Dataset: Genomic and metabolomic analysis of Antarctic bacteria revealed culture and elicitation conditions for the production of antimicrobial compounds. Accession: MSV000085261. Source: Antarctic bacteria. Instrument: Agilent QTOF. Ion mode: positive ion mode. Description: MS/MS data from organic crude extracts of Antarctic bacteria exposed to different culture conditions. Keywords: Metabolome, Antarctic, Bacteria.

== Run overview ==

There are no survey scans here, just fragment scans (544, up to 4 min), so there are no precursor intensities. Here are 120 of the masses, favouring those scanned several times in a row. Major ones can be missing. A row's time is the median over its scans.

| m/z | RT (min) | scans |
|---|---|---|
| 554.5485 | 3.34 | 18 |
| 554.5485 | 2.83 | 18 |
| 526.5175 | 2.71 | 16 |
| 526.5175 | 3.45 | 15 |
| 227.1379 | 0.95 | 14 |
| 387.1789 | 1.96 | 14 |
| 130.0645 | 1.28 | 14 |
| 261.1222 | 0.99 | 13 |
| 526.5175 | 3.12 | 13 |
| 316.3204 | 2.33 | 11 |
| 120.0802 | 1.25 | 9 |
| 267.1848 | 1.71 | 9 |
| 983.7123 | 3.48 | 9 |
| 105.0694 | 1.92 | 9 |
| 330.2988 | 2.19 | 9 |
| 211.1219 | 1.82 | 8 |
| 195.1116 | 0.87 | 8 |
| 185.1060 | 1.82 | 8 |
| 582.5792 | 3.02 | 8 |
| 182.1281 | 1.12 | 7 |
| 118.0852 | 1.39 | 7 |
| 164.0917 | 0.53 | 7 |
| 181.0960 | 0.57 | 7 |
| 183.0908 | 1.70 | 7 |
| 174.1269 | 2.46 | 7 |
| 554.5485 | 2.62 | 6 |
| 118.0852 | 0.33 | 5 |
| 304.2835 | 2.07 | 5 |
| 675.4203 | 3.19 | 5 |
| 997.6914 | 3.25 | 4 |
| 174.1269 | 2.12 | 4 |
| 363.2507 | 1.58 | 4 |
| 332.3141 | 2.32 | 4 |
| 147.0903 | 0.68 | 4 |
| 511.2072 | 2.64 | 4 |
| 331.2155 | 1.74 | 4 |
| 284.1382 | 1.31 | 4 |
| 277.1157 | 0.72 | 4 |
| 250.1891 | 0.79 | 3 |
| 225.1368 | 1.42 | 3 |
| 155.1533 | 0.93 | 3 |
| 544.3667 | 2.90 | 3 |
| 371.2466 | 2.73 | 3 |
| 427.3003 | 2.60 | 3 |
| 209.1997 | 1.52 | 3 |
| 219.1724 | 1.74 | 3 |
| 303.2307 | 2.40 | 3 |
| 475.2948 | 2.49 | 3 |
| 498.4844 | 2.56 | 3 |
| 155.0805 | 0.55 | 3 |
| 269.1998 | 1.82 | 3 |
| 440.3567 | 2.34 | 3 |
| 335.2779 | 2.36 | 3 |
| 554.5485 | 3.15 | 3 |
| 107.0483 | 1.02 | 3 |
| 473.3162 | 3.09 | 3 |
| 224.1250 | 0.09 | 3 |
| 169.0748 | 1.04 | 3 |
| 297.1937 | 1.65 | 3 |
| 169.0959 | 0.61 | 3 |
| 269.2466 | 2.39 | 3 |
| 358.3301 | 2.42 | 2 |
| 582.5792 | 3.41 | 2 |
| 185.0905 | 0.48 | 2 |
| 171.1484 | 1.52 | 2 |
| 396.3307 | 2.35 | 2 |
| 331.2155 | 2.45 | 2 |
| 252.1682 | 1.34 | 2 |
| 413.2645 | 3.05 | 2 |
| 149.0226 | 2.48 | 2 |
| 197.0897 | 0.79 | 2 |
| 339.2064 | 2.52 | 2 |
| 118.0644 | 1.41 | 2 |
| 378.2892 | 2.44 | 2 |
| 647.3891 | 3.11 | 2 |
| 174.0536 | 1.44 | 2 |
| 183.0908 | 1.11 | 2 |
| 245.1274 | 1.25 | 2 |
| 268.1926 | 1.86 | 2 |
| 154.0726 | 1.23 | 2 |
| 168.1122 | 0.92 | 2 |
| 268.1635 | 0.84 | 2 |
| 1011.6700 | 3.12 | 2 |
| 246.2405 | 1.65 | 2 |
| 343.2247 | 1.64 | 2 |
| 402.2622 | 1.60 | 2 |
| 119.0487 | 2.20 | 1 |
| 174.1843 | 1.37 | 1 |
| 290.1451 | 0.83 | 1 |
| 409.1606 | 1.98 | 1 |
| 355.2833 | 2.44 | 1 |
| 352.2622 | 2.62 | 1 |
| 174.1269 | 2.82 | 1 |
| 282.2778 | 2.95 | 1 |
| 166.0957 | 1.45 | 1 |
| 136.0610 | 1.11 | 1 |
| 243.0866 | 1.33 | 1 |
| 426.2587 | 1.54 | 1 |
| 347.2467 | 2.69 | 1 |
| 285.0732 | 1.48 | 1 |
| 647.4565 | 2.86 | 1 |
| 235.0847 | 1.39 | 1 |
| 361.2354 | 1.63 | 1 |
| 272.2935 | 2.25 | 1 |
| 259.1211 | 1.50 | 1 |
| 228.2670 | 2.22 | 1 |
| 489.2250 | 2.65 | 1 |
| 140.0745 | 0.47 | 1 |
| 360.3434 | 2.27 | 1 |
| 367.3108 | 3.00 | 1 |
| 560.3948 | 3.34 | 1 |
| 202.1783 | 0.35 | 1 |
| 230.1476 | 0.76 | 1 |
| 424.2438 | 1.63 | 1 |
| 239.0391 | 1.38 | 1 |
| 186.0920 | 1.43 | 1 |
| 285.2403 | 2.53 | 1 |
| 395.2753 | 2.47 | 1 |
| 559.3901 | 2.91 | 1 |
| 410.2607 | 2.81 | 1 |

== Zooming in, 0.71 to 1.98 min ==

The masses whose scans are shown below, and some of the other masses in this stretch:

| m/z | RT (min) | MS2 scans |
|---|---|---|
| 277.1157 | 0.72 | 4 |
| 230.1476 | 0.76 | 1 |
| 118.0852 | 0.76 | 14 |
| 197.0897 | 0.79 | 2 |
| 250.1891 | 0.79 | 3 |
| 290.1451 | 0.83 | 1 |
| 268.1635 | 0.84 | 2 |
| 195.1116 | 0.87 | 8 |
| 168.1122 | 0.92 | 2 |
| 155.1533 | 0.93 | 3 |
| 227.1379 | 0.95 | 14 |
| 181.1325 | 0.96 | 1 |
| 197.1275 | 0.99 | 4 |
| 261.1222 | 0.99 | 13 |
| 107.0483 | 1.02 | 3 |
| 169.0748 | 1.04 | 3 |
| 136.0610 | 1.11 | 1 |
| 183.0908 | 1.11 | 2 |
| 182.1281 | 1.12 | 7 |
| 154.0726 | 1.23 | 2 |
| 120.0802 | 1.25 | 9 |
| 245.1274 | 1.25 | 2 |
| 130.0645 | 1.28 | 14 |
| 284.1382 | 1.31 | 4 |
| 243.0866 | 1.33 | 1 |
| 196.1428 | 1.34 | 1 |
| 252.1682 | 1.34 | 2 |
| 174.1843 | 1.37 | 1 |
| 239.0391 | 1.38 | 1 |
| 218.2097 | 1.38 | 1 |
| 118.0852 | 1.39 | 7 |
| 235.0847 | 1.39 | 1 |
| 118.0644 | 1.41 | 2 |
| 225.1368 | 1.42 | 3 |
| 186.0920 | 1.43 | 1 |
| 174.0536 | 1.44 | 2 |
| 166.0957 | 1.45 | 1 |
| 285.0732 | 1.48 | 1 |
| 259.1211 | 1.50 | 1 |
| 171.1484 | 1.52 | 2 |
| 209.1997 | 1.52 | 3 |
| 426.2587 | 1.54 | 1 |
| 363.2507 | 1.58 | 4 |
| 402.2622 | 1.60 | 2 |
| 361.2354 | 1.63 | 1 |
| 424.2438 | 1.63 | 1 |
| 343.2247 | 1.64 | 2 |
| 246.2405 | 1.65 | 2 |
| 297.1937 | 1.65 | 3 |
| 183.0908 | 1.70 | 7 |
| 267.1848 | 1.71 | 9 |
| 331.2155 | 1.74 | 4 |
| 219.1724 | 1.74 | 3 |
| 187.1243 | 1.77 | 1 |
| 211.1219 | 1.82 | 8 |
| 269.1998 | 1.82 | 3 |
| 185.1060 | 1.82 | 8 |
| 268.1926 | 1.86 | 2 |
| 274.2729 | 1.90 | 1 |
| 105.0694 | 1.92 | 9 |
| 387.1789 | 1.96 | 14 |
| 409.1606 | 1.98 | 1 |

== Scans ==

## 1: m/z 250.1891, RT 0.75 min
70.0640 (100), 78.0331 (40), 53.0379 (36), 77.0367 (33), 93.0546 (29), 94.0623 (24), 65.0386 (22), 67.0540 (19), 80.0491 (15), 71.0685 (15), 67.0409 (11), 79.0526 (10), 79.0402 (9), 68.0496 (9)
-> Candidate ion formulas, none certain: C14H24N3O+ 0.12. Low-mass fragments fit 70.0640 C4H8N+, 68.0496 C4H6N+, 65.0386 C5H5+.

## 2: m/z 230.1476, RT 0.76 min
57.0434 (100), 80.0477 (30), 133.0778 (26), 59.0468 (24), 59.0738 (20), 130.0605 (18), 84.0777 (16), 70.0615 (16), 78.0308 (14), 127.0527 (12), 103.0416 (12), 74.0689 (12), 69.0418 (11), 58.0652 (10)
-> Low-mass fragments fit 58.0652 C3H8N+, 57.0434 C2H5N2+.

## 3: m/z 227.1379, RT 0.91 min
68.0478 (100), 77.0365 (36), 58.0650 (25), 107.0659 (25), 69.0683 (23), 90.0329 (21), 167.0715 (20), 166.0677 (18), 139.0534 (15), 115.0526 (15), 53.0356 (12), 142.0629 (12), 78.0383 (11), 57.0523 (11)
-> Tentatively cyclo(L-Leu-L-4-Hyp), CC(C)CC1NC(=O)C2CC(O)CN2C1=O or a related isomer (C11H18N2O3, [M+H]+). Estimated probability 0.58. Class: Carboxylic acids and derivatives. A better scan would help confirm this.
Annotated peaks:
- 58.0650 C3H8N+ (C8H11NO3 lost)
- 68.0478 C4H6N+ (C7H13NO3 lost)
- 69.0683 C5H9+ (C6H10N2O3 lost)
- 90.0329 C6H4N+
- 115.0526 C9H7+
Chance of each structure for C11H18N2O3 [M+H]+:
- cyclo(L-Leu-L-4-Hyp), CC(C)CC1NC(=O)C2CC(O)CN2C1=O 0.21
- CC(C)CC1NC(=O)C2C(O)CCN2C1=O 0.05
- CCC(C)C1NC(=O)C2CC(O)CN2C1=O 0.04
- CCC(C)C1NC(=O)C2C(O)CCN2C1=O 0.04
- none of these 0.66

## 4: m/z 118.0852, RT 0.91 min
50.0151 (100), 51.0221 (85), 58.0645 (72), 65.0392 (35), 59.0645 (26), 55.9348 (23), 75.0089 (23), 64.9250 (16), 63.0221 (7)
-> Best ion formula, uncertain: C5H12NO2+. Estimated probability 0.67.
Annotated peaks:
- 51.0221 C4H3+
- 58.0645 C3H8N+ (C2H4O2 lost)
- 65.0392 C5H5+ (2 H2O + NH3 lost)

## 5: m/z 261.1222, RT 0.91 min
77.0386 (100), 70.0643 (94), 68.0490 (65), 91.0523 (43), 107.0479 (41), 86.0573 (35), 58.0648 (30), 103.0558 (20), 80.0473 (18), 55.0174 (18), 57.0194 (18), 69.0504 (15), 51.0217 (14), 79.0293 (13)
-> Tentatively cyclo(tyrosyl-prolyl), O=C1NC(Cc2ccc(O)cc2)C(=O)N2CCCC12 or a related isomer (C14H16N2O3, [M+H]+). Estimated probability 0.62. Class: Carboxylic acids and derivatives.
Annotated peaks:
- 51.0217 C4H3+
- 55.0174 C3H3O+
- 58.0648 C3H8N+
- 68.0490 C4H6N+ (C10H11NO3 lost)
- 70.0643 C4H8N+ (C10H9NO3 lost)
- 77.0386 C6H5+ (C8H12N2O3 lost)
- 79.0293 C4H3N2+ (C10H14O3 lost)
- 107.0479 C7H7O+ (C7H10N2O2 lost)

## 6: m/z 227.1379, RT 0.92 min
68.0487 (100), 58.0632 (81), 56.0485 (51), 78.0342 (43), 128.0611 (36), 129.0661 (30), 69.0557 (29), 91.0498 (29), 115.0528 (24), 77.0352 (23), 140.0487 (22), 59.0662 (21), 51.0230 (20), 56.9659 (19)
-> Best ion formula, uncertain: C11H19N2O3+. A better scan would help confirm this. Estimated probability 0.88.
Annotated peaks:
- 51.0230 C4H3+ (C7H16N2O3 lost)
- 56.0485 C3H6N+ (C8H13NO3 lost)
- 68.0487 C4H6N+ (C7H13NO3 lost)
- 78.0342 C5H4N+ (C6H15NO3 lost)
- 91.0498 C2H7N2O2+ (C9H12O lost)
- 115.0528 C9H7+
- 129.0661 C5H9N2O2+ (C6H10O lost)

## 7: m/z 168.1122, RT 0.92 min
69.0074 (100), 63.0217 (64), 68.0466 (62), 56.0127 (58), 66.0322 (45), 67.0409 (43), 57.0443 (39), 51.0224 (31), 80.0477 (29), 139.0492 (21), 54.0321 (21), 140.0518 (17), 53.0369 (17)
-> Best ion formula, uncertain: C8H14N3O+. Estimated probability 0.61.
Annotated peaks:
- 51.0224 C4H3+ (C4H11N3O lost)
- 53.0369 C4H5+ (C4H9N3O lost)
- 54.0321 C3H4N+ (C5H10N2O lost)
- 56.0127 C2H2NO+ (C6H12N2 lost)
- 57.0443 C2H5N2+ (C6H9NO lost)
- 63.0217 C5H3+ (C3H11N3O lost)
- 66.0322 C4H4N+ (C4H10N2O lost)
- 69.0074 C2HN2O+ (C6H13N lost)
- 80.0477 C5H6N+ (C3H8N2O lost)
Chance of each structure for C8H13N3O [M+H]+:
- 5-(triazin-4-yl)pentan-1-ol, OCCCCCc1ccnnn1 0.16
- Cn1nc(CO)c2c1CCNC2 0.04
- 4-(dimethylamino)-1,5-dimethylpyrimidin-2-one, Cc1cn(C)c(=O)nc1N(C)C 0.04
- none of these 0.76

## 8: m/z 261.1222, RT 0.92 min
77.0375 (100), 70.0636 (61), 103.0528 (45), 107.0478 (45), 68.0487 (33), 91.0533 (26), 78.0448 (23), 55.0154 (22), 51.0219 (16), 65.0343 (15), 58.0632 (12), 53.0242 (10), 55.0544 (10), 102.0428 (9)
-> Tentatively cyclo(tyrosyl-prolyl), O=C1NC(Cc2ccc(O)cc2)C(=O)N2CCCC12 or a related isomer (C14H16N2O3, [M+H]+). Estimated probability 0.62. Class: Carboxylic acids and derivatives.
Annotated peaks:
- 51.0219 C4H3+
- 55.0544 C4H7+
- 68.0487 C4H6N+ (C10H11NO3 lost)
- 70.0636 C4H8N+ (C10H9NO3 lost)
- 77.0375 C6H5+ (C8H12N2O3 lost)
- 91.0533 C7H7+ (C7H10N2O3 lost)
- 103.0528 C8H7+ (C6H10N2O3 lost)
- 107.0478 C7H7O+ (C7H10N2O2 lost)

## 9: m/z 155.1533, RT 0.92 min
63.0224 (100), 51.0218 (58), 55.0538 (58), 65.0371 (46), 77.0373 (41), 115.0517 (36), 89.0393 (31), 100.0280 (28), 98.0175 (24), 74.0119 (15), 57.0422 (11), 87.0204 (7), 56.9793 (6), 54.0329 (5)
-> Ion formula C9H19N2+; adduct and structure open. Estimated probability 0.96.
Annotated peaks:
- 51.0218 C4H3+
- 54.0329 C3H4N+ (C6H15N lost)
- 55.0538 C4H7+ (C5H12N2 lost)
- 63.0224 C5H3+
- 65.0371 C5H5+
- 77.0373 C6H5+

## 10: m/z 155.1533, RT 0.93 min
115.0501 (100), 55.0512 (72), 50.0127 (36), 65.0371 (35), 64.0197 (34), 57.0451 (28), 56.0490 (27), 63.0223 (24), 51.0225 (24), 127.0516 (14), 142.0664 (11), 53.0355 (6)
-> Ion formula C9H19N2+; adduct and structure open. A better scan would help confirm this. Some main peaks are unassigned, so the spectrum may be mixed.

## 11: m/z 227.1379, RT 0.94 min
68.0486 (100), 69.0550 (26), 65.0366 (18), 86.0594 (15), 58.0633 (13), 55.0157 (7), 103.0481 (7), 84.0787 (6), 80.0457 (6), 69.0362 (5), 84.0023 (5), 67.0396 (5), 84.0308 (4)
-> Ion C11H19N2O3+, likely [M+H]+ of C11H18N2O3; structure open. A better scan would help confirm this. Estimated probability 0.91.
Annotated peaks:
- 68.0486 C4H6N+ (C7H13NO3 lost)
- 86.0594 C4H8NO+ (C7H11NO2 lost)
Chance of each structure for C11H18N2O3 [M+H]+:
- CC(C)CC1NC(=O)C2C(O)CCN2C1=O 0.09
- cyclo(L-Leu-L-4-Hyp), CC(C)CC1NC(=O)C2CC(O)CN2C1=O 0.08
- CCC(C)C1NC(=O)C2C(O)CCN2C1=O 0.06
- CCC(C)C1NC(=O)C2CC(O)CN2C1=O 0.03
- none of these 0.74

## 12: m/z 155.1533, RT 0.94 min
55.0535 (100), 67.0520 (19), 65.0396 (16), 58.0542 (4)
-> Ion C9H19N2+, likely [M+H]+ of C9H18N2; structure open. Estimated probability 0.84.
Annotated peaks:
- 55.0535 C4H7+ (C5H12N2 lost)
- 65.0396 C5H5+

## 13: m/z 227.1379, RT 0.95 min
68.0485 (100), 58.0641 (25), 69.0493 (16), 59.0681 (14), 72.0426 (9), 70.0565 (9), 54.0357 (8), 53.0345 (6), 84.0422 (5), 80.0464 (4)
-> Tentatively cyclo(L-Leu-L-4-Hyp), CC(C)CC1NC(=O)C2CC(O)CN2C1=O or a related isomer (C11H18N2O3, [M+H]+). Estimated probability 0.58. Class: Carboxylic acids and derivatives. A better scan would help confirm this.
Annotated peaks:
- 58.0641 C3H8N+ (C8H11NO3 lost)
- 68.0485 C4H6N+ (C7H13NO3 lost)
- 72.0426 C3H6NO+ (C8H13NO2 lost)
Chance of each structure for C11H18N2O3 [M+H]+:
- cyclo(L-Leu-L-4-Hyp), CC(C)CC1NC(=O)C2CC(O)CN2C1=O 0.21
- CC(C)CC1NC(=O)C2C(O)CCN2C1=O 0.05
- CCC(C)C1NC(=O)C2CC(O)CN2C1=O 0.04
- CCC(C)C1NC(=O)C2C(O)CCN2C1=O 0.04
- none of these 0.66

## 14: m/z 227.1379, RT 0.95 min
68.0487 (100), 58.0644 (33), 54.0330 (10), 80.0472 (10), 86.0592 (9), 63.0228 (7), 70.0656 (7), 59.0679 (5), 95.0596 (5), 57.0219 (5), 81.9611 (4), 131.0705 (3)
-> Tentatively cyclo(L-Leu-L-4-Hyp), CC(C)CC1NC(=O)C2CC(O)CN2C1=O or a related isomer (C11H18N2O3, [M+H]+). Estimated probability 0.61. Class: Carboxylic acids and derivatives.
Annotated peaks:
- 54.0330 C3H4N+ (C8H15NO3 lost)
- 58.0644 C3H8N+ (C8H11NO3 lost)
- 63.0228 C5H3+ (C6H16N2O3 lost)
- 68.0487 C4H6N+ (C7H13NO3 lost)
- 70.0656 C4H8N+ (C7H11NO3 lost)
- 86.0592 C4H8NO+ (C7H11NO2 lost)
- 95.0596 C5H7N2+ (C6H12O3 lost)
Chance of each structure for C11H18N2O3 [M+H]+:
- cyclo(L-Leu-L-4-Hyp), CC(C)CC1NC(=O)C2CC(O)CN2C1=O 0.22
- CC(C)CC1NC(=O)C2C(O)CCN2C1=O 0.06
- CCC(C)C1NC(=O)C2CC(O)CN2C1=O 0.04
- CCC(C)C1NC(=O)C2C(O)CCN2C1=O 0.04
- none of these 0.64

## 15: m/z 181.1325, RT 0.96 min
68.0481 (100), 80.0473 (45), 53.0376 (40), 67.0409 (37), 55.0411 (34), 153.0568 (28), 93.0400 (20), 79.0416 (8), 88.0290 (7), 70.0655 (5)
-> Ion formula C10H17N2O+; adduct and structure open. Estimated probability 0.94.
Annotated peaks:
- 53.0376 C4H5+ (C6H12N2O lost)
- 68.0481 C4H6N+ (C6H11NO lost)
- 70.0655 C4H8N+ (C6H9NO lost)

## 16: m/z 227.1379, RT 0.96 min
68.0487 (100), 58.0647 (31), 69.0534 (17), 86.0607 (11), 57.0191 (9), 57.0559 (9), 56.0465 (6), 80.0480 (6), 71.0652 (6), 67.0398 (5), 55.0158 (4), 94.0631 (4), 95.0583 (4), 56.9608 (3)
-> Tentatively cyclo(L-Leu-L-4-Hyp), CC(C)CC1NC(=O)C2CC(O)CN2C1=O or a related isomer (C11H18N2O3, [M+H]+). Estimated probability 0.61.
Annotated peaks:
- 58.0647 C3H8N+ (C8H11NO3 lost)
- 68.0487 C4H6N+ (C7H13NO3 lost)
- 80.0480 C5H6N+ (C6H13NO3 lost)
- 86.0607 C4H8NO+ (C7H11NO2 lost)
Chance of each structure for C11H18N2O3 [M+H]+:
- cyclo(L-Leu-L-4-Hyp), CC(C)CC1NC(=O)C2CC(O)CN2C1=O 0.22
- CC(C)CC1NC(=O)C2C(O)CCN2C1=O 0.06
- CCC(C)C1NC(=O)C2CC(O)CN2C1=O 0.04
- CCC(C)C1NC(=O)C2C(O)CCN2C1=O 0.04
- none of these 0.64

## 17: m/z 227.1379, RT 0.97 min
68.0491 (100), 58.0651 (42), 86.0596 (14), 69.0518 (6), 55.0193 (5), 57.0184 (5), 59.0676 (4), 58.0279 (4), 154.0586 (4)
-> Tentatively cyclo(L-Leu-L-4-Hyp), CC(C)CC1NC(=O)C2CC(O)CN2C1=O or a related isomer (C11H18N2O3, [M+H]+). Estimated probability 0.61. Class: Carboxylic acids and derivatives.
Annotated peaks:
- 55.0193 C3H3O+ (C8H16N2O2 lost)
- 58.0279 C2H4NO+ (C9H15NO2 lost)
- 58.0651 C3H8N+ (C8H11NO3 lost)
- 68.0491 C4H6N+ (C7H13NO3 lost)
- 86.0596 C4H8NO+ (C7H11NO2 lost)
Chance of each structure for C11H18N2O3 [M+H]+:
- cyclo(L-Leu-L-4-Hyp), CC(C)CC1NC(=O)C2CC(O)CN2C1=O 0.22
- CC(C)CC1NC(=O)C2C(O)CCN2C1=O 0.06
- CCC(C)C1NC(=O)C2CC(O)CN2C1=O 0.04
- CCC(C)C1NC(=O)C2C(O)CCN2C1=O 0.04
- none of these 0.64

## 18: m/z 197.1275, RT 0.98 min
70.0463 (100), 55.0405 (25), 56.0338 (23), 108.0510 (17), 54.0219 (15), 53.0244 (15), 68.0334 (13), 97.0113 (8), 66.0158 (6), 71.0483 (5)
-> Best ion formula, uncertain: C10H17N2O2+. A better scan would help confirm this. Some main peaks are unassigned, so the spectrum may be mixed.

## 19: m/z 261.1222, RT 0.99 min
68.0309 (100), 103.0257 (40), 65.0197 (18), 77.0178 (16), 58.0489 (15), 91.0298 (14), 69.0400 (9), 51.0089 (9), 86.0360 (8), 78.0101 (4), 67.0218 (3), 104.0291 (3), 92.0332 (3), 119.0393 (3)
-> Ion formula C14H17N2O3+; adduct and structure open. A better scan would help confirm this. Some main peaks are unassigned, so the spectrum may be mixed.

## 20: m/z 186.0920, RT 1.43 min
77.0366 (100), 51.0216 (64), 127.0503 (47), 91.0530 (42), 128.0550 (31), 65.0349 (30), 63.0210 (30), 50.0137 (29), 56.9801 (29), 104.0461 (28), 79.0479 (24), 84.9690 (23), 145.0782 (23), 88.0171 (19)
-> Ion formula C12H12NO+; adduct and structure open. A better scan would help confirm this. Some main peaks are unassigned, so the spectrum may be mixed.

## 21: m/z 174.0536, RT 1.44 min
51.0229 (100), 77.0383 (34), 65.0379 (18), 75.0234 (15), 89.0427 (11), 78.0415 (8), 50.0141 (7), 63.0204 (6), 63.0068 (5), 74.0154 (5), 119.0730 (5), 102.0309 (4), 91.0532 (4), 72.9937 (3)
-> Ion formula C10H8NO2+; adduct and structure open. Estimated probability 0.97.
Annotated peaks:
- 51.0229 C4H3+ (C6H5NO2 lost)
- 65.0379 C5H5+ (C5H3NO2 lost)
- 77.0383 C6H5+ (C4H3NO2 lost)
- 91.0532 C7H7+ (C3HNO2 lost)

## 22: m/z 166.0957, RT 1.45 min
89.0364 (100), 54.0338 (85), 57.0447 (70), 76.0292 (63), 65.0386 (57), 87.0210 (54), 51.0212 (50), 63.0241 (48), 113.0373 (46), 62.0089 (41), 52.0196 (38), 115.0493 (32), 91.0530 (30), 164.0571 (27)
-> Low-mass fragments fit 65.0386 C5H5+, 57.0447 C2H5N2+, 54.0338 C3H4N+.

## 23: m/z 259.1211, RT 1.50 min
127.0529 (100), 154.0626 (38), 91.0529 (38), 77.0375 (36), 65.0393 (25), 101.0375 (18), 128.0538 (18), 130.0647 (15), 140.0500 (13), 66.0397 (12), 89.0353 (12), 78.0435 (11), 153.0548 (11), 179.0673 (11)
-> Ion C18H15N2+, likely [M+H]+ of C18H14N2; structure open. Estimated probability 0.94.
Annotated peaks:
- 65.0393 C5H5+ (C13H10N2 lost)
- 77.0375 C6H5+ (C12H10N2 lost)
- 91.0529 C7H7+ (C11H8N2 lost)
- 101.0375 C8H5+ (C10H10N2 lost)
- 127.0529 C10H7+ (C8H8N2 lost)
- 130.0647 C9H8N+ (C9H7N lost)
- 140.0500 C10H6N+ (C8H9N lost)
Chance of each structure for C18H14N2 [M+H]+:
- 1-benzyl-9H-pyrido[3,4-b]indole, c1ccc(Cc2nccc3c2[nH]c2ccccc23)cc1 0.09
- Marinoquinoline C, c1ccc(Cc2nc3ccccc3c3cc[nH]c23)cc1 0.04
- none of these 0.87

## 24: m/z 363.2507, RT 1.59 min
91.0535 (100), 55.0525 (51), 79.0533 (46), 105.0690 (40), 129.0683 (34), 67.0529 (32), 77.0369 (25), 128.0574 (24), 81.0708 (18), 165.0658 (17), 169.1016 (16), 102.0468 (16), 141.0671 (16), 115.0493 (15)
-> Ion C22H35O4+, likely [M+H]+ of C22H34O4; structure open. Estimated probability 0.89.
Annotated peaks:
- 55.0525 C4H7+
- 67.0529 C5H7+
- 77.0369 C6H5+
- 79.0533 C6H7+
- 81.0708 C6H9+
- 91.0535 C7H7+
- 105.0690 C8H9+
- 129.0683 C10H9+
- 169.1016 C13H13+

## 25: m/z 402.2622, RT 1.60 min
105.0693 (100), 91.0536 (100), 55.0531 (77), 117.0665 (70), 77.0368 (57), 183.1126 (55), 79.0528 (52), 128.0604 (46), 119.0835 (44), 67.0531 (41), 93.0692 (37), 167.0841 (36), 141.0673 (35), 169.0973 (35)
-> Ion formula C24H36NO4+; adduct and structure open. Some main peaks are unassigned, so the spectrum may be mixed.

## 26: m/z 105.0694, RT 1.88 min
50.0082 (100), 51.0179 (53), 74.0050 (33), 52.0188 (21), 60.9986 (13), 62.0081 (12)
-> Ion formula C8H9+; adduct and structure open. Some main peaks are unassigned, so the spectrum may be mixed.

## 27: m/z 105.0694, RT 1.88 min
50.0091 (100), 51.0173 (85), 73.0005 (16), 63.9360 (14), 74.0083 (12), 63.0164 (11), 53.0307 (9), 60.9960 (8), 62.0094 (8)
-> Ion formula C8H9+; adduct and structure open. Some main peaks are unassigned, so the spectrum may be mixed.

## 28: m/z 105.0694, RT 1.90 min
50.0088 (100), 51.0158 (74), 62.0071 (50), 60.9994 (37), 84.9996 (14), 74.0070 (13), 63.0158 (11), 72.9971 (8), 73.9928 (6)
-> Ion formula C8H9+; adduct and structure open. Some main peaks are unassigned, so the spectrum may be mixed.

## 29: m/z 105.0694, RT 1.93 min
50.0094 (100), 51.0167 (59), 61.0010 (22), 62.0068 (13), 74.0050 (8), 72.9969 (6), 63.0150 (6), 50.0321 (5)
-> Ion formula C8H9+; adduct and structure open. Some main peaks are unassigned, so the spectrum may be mixed.

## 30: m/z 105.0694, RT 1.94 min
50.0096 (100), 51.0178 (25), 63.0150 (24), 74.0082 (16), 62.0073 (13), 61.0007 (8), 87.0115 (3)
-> Ion formula C8H9+; adduct and structure open. Some main peaks are unassigned, so the spectrum may be mixed.

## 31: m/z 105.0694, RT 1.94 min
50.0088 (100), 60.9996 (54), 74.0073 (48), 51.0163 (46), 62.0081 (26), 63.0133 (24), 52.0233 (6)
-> Ion formula C8H9+; adduct and structure open. Some main peaks are unassigned, so the spectrum may be mixed.

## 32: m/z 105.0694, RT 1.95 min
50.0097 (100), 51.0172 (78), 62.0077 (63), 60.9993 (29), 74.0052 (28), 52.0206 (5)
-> Ion formula C8H9+; adduct and structure open. Some main peaks are unassigned, so the spectrum may be mixed.

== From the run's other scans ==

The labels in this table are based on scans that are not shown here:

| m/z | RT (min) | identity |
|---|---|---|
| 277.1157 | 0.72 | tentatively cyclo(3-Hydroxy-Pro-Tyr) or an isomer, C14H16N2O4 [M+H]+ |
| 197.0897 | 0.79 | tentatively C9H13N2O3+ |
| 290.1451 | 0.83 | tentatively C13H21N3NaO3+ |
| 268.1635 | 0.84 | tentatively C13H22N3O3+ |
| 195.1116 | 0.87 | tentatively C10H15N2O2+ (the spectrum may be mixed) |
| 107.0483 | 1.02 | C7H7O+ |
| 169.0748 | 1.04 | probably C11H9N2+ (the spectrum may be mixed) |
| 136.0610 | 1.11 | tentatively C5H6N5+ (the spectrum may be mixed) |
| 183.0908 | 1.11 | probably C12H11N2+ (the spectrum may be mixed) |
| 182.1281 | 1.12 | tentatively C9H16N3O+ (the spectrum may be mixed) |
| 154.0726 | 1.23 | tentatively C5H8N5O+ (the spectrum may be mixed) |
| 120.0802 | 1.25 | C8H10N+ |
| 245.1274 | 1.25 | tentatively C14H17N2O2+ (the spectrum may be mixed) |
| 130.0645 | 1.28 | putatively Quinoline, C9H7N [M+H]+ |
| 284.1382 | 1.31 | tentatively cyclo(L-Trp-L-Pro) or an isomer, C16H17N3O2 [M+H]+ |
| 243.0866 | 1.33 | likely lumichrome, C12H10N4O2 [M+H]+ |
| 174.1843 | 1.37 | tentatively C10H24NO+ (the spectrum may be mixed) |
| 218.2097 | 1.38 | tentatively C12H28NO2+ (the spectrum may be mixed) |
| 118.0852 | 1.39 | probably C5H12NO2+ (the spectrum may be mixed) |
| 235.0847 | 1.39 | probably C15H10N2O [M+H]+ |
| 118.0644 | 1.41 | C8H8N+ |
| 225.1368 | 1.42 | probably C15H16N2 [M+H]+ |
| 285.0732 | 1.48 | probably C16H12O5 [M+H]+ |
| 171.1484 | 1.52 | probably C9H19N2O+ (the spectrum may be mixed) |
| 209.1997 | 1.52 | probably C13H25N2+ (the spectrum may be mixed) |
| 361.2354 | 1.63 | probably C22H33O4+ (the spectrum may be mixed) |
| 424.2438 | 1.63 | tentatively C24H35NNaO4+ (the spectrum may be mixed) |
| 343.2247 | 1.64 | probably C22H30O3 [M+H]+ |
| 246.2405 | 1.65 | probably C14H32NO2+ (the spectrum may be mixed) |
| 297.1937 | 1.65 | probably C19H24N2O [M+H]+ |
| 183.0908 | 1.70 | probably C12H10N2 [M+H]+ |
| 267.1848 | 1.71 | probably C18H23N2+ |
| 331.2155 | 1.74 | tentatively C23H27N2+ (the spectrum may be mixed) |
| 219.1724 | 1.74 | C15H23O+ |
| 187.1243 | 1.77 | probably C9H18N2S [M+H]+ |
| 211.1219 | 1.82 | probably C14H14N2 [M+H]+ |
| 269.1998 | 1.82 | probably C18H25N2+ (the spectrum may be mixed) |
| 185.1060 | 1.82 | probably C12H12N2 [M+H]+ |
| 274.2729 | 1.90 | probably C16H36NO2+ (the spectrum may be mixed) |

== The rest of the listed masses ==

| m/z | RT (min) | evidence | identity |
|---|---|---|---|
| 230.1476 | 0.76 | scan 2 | not assigned |
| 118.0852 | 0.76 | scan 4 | tentatively C5H12NO2+ |
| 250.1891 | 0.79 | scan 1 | not assigned |
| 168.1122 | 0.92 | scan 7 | tentatively C8H14N3O+ |
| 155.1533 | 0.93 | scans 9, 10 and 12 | probably C9H18N2 [M+H]+ |
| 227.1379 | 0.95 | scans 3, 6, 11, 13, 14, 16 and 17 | tentatively cyclo(L-Leu-L-4-Hyp) or an isomer, C11H18N2O3 [M+H]+ |
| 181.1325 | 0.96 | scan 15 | C10H17N2O+ |
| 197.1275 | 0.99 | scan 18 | tentatively C10H17N2O2+ (the spectrum may be mixed) |
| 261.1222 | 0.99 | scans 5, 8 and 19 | tentatively cyclo(tyrosyl-prolyl) or an isomer, C14H16N2O3 [M+H]+ |
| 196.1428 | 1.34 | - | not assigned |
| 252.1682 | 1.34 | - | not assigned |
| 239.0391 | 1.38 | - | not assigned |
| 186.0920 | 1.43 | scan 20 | probably C12H12NO+ (the spectrum may be mixed) |
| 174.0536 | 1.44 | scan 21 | C10H8NO2+ |
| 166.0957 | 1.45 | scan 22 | not assigned |
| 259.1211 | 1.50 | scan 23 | probably C18H14N2 [M+H]+ |
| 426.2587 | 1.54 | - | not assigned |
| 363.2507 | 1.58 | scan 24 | probably C22H34O4 [M+H]+ |
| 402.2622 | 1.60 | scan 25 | probably C24H36NO4+ (the spectrum may be mixed) |
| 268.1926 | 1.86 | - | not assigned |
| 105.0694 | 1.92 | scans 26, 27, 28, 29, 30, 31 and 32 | probably C8H9+ (the spectrum may be mixed) |
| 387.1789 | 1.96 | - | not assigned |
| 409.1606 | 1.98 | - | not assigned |